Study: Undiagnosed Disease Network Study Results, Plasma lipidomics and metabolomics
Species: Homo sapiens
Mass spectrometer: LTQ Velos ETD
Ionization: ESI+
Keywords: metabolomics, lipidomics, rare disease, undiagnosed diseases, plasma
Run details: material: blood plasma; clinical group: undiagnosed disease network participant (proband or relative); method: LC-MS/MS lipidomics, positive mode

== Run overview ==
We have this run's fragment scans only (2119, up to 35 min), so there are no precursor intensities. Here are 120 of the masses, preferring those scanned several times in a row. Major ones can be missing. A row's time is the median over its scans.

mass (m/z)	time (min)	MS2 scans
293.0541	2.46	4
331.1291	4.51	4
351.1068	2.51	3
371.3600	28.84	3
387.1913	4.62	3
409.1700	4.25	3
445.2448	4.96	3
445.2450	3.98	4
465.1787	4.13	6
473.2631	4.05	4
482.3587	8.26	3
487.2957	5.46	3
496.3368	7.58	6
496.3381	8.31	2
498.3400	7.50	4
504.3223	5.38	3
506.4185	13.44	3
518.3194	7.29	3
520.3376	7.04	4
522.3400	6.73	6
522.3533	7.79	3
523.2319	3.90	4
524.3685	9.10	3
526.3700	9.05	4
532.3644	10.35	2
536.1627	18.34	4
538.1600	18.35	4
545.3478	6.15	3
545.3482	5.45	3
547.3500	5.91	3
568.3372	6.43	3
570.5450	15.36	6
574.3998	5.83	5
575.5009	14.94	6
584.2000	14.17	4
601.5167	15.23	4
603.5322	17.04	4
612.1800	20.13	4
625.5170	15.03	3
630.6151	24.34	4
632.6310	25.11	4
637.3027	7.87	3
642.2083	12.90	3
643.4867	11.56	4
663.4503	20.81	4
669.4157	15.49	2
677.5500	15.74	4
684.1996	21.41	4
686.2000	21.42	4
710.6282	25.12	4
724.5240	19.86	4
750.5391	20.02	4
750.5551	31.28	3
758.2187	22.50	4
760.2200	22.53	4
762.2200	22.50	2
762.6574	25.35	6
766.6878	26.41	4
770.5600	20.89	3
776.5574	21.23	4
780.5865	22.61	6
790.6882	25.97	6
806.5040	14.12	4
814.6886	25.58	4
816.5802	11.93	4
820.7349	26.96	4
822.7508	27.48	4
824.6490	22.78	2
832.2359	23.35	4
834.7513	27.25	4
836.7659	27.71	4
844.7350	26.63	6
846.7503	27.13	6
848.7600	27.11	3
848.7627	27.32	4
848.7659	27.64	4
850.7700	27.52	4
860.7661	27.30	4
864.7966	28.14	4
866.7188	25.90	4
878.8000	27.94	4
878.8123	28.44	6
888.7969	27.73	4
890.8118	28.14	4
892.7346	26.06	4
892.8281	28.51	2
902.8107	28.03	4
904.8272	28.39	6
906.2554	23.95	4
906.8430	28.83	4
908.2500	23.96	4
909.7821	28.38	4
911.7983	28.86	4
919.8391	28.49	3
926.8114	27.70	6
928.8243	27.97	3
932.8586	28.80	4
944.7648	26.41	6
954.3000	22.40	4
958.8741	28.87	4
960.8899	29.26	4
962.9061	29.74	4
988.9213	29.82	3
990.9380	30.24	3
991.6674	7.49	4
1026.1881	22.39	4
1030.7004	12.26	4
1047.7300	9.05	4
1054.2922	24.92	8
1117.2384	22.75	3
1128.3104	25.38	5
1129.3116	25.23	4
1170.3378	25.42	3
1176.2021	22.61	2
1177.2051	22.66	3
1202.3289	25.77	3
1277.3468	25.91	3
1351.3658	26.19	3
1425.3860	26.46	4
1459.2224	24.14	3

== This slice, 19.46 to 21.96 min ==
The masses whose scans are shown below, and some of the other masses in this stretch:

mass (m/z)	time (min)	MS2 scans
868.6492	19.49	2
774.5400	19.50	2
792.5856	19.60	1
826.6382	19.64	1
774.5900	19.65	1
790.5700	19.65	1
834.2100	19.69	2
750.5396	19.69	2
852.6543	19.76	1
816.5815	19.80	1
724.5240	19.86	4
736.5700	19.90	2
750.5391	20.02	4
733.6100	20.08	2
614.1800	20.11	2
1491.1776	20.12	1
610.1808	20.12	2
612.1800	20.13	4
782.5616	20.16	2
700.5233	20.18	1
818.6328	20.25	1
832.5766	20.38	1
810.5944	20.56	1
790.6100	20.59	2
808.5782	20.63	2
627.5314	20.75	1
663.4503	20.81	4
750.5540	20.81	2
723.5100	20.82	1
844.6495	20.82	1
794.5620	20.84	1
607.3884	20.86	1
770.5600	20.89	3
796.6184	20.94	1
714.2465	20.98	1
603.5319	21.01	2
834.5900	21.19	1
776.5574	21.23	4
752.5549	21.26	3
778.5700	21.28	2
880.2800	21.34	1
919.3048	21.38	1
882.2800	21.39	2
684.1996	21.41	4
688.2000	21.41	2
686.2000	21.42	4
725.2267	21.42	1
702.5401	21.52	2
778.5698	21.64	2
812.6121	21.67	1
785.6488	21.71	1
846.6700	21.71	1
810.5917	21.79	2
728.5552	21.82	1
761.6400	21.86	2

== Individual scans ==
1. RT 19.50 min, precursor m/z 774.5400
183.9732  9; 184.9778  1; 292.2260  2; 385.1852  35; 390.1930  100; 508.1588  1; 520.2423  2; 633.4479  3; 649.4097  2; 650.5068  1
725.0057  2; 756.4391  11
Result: The ion is C45H77NO7P+. (p = 0.97). Class: Glycerophospholipids. A better scan would help confirm this.
Fragment ions:
  390.1930 = C22H31O4P+•

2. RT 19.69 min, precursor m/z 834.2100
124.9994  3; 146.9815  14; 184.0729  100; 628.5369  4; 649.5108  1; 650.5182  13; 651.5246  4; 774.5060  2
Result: Reads as siloxane background ion. A better scan would help confirm this. (p = 0.91)

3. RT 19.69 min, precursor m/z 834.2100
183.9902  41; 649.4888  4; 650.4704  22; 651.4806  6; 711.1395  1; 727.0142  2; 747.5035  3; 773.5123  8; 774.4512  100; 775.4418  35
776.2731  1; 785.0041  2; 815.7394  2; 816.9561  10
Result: Reads as siloxane background ion. A better scan would help confirm this. (p = 0.90)

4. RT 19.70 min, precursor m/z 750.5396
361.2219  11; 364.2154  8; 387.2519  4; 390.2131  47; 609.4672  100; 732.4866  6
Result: The ion is C43H77NO7P+. A better scan would help confirm this.

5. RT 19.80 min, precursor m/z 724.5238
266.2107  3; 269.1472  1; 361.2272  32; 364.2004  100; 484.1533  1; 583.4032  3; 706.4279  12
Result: Ion formula probably C41H75NO7P+. A better scan would help confirm this. (p = 0.70)

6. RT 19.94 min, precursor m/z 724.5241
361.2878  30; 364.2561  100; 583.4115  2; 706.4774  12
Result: Ion formula probably C41H75NO7P+.

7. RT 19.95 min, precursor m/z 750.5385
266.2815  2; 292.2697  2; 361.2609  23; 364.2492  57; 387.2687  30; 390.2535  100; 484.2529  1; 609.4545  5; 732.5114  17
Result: Ion formula probably C43H77NO7P+. A better scan would help confirm this. (p = 0.77).
Fragment ions:
  387.2687 = C28H35O+
  364.2492 = C21H34NO4+
  361.2609 = C22H35NO3+•

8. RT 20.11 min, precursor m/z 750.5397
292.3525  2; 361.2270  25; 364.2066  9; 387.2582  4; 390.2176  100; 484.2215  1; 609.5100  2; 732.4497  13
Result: The ion is C43H77NO7P+. A better scan would help confirm this. (p = 0.96).
Fragment ions:
  390.2176 = C22H33NO3P+
  364.2066 = C27H26N+

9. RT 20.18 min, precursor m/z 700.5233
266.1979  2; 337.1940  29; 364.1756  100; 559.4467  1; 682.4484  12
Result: Ion formula probably C39H75NO7P+.

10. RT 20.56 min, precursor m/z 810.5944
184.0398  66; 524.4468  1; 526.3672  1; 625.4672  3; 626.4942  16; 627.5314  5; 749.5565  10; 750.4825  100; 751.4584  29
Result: Ion formula probably C46H85NO8P+. Much of the strong signal is not assigned to this ion.

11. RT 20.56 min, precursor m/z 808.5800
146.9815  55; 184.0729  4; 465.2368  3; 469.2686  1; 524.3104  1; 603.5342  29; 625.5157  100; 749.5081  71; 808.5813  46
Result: Ion formula probably C44H84NNaO8P+. (p = 0.64).
Fragment ions:
  808.5813 = precursor
  749.5081 = C41H75NaO8P+ loss of C3H9N
  603.5342 = C39H71O4+
  146.9815 = C2H5NaO4P+

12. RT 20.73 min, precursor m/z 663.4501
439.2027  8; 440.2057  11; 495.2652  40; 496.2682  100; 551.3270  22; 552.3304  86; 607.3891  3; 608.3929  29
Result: Likely Tris(2,4-di-tert-butylphenyl)phosphate, CC(C)(C)c1ccc(OP(=O)(Oc2ccc(C(C)(C)C)cc2C(C)(C)C)Oc2ccc(C(C)(C)C)cc2C(C)(C)C)c(C(C)(C)C)c1 (C42H63O4P, [M+H]+). Much of the strong signal is not assigned to this ion.

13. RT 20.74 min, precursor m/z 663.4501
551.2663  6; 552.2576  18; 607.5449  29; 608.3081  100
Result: The ion is C42H64O4P+. A better scan would help confirm this. Much of the strong signal is not assigned to this ion.

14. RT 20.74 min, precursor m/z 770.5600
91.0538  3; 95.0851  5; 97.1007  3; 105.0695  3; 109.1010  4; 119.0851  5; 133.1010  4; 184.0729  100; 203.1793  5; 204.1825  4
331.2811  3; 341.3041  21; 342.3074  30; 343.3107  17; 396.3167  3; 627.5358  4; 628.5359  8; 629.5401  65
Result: Fragments with one fitting formula: 119.0851 C9H11+, 95.0851 C7H11+.

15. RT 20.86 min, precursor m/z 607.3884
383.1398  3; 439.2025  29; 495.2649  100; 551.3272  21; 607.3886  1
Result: Likely formula C38H55O4P ([M+H]+, ion C38H56O4P+). (p = 0.88).
Fragment ions:
  607.3886 = precursor
  551.3272 = C34H48O4P+ loss of C4H8
  495.2649 = C30H40O4P+
  439.2025 = C26H32O4P+
Chance of each structure for C38H55O4P [M+H]+:
  CC(C)(C)c1ccc(OP(=O)(Oc2ccc(C(C)(C)C)cc2C(C)(C)C)Oc2ccc(C(C)(C)C)cc2C(C)(C)C)cc1 (in silico): 16%
  (2-tert-butylphenyl) bis(2,4-ditert-butylphenyl) phosphate, CC(C)(C)c1ccc(OP(=O)(Oc2ccccc2C(C)(C)C)Oc2ccc(C(C)(C)C)cc2C(C)(C)C)c(C(C)(C)C)c1: 4%
  something else: 80%

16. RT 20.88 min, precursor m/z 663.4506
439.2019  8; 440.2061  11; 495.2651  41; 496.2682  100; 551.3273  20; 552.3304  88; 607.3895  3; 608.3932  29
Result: Likely Tris(2,4-di-tert-butylphenyl)phosphate, CC(C)(C)c1ccc(OP(=O)(Oc2ccc(C(C)(C)C)cc2C(C)(C)C)Oc2ccc(C(C)(C)C)cc2C(C)(C)C)c(C(C)(C)C)c1 (C42H63O4P, [M+H]+). Much of the strong signal is not assigned to this ion.

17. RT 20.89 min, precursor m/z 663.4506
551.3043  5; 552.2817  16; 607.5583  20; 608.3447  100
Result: The ion is C42H64O4P+. A better scan would help confirm this. Much of the strong signal is not assigned to this ion.

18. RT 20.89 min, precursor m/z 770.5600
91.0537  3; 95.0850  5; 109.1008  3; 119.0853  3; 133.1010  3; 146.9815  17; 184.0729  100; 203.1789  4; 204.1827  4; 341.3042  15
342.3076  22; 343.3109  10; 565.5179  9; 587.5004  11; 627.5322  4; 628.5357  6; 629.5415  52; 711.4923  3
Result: Precursor loses C2H8NO4P to 629.5415. Fragments with one fitting formula: 95.0850 C7H11+.

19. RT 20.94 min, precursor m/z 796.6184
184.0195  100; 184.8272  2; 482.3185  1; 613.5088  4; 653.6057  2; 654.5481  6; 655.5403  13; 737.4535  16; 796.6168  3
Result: Ion formula probably C46H87NO7P+. Much of the strong signal is not assigned to this ion.

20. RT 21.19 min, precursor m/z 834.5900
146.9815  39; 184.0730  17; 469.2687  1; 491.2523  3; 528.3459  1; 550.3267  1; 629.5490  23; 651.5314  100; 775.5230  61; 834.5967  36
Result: Ion formula probably C46H86NNaO8P+. (p = 0.59). Class: Glycerophospholipids.
Fragment ions:
  834.5967 = precursor
  775.5230 = C43H77NaO8P+ loss of C3H9N
  146.9815 = C2H5NaO4P+

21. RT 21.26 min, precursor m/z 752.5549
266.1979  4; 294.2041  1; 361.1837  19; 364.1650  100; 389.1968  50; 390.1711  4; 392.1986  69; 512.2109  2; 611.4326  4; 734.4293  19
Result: A weak lead: PE 38:3, C43H80NO8P, [M+H-H2O]+. A better scan would help confirm this. (p = 0.67).
Fragment ions:
  364.1650 = C19H27NO4P+

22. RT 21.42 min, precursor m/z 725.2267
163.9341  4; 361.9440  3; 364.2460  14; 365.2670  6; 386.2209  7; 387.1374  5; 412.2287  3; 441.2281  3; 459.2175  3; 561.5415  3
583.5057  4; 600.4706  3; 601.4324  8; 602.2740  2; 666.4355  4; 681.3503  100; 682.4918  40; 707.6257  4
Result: Ion formula probably C33H41O18+. A better scan would help confirm this. Much of the strong signal is not assigned to this ion.

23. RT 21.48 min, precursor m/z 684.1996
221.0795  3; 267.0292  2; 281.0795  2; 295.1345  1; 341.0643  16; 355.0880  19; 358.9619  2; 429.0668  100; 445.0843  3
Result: Reads as siloxane background ion. A better scan would help confirm this. (p = 0.93)

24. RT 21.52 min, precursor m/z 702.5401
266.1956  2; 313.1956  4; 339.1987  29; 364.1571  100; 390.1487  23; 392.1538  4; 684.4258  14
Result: The ion is C39H77NO7P+. A better scan would help confirm this.

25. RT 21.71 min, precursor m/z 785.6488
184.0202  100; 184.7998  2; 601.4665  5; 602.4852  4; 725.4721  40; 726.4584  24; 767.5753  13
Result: Ion formula probably C45H90N2O6P+. A better scan would help confirm this.

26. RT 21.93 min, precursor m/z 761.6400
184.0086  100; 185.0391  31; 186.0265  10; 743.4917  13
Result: Ion formula probably C43H88N2O6P+. The selected precursor is its M+2 isotope peak.

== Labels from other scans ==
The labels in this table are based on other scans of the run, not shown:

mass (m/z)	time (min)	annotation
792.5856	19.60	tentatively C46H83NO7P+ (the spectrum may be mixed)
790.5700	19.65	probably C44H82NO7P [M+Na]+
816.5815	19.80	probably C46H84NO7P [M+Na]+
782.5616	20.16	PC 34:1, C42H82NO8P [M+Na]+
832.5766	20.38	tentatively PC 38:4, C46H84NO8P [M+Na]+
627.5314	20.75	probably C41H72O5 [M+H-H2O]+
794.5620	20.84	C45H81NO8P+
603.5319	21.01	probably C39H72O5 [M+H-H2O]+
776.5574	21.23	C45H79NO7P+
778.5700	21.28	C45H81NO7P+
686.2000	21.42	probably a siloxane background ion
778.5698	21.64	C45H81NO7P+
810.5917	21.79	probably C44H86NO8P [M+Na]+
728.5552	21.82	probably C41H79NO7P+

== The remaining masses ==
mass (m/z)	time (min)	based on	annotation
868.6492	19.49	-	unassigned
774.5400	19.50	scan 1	probably C45H77NO7P+
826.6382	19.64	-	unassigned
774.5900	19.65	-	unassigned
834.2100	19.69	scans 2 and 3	probably a siloxane background ion
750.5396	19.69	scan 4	probably C43H77NO7P+
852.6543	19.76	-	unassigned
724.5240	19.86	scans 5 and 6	tentatively C41H75NO7P+
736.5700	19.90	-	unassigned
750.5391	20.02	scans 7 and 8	tentatively C43H77NO7P+
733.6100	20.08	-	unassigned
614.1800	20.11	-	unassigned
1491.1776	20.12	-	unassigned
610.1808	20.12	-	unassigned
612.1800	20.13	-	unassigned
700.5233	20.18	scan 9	tentatively C39H75NO7P+
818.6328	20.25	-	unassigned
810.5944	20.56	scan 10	tentatively C46H85NO8P+ (the spectrum may be mixed)
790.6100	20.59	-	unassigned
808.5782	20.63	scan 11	tentatively C44H84NNaO8P+
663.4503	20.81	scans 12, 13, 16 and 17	likely Tris(2,4-di-tert-butylphenyl)phosphate, C42H63O4P [M+H]+ (the spectrum may be mixed), usually a lab contaminant
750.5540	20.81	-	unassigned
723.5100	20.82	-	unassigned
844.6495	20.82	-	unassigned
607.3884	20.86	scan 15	probably C38H55O4P [M+H]+
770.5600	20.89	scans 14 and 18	unassigned
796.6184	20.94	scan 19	tentatively C46H87NO7P+ (the spectrum may be mixed)
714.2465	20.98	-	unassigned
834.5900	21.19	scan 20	tentatively C46H86NNaO8P+
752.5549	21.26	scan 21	tentatively PE 38:3, C43H80NO8P [M+H-H2O]+
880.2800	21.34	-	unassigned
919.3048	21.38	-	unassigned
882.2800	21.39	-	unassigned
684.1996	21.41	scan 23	probably a siloxane background ion
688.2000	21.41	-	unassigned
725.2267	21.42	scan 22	tentatively C33H41O18+ (the spectrum may be mixed)
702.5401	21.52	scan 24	probably C39H77NO7P+
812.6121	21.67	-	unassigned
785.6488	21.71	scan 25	tentatively C45H90N2O6P+
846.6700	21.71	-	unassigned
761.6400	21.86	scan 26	perhaps an isotope peak of C43H88N2O6P+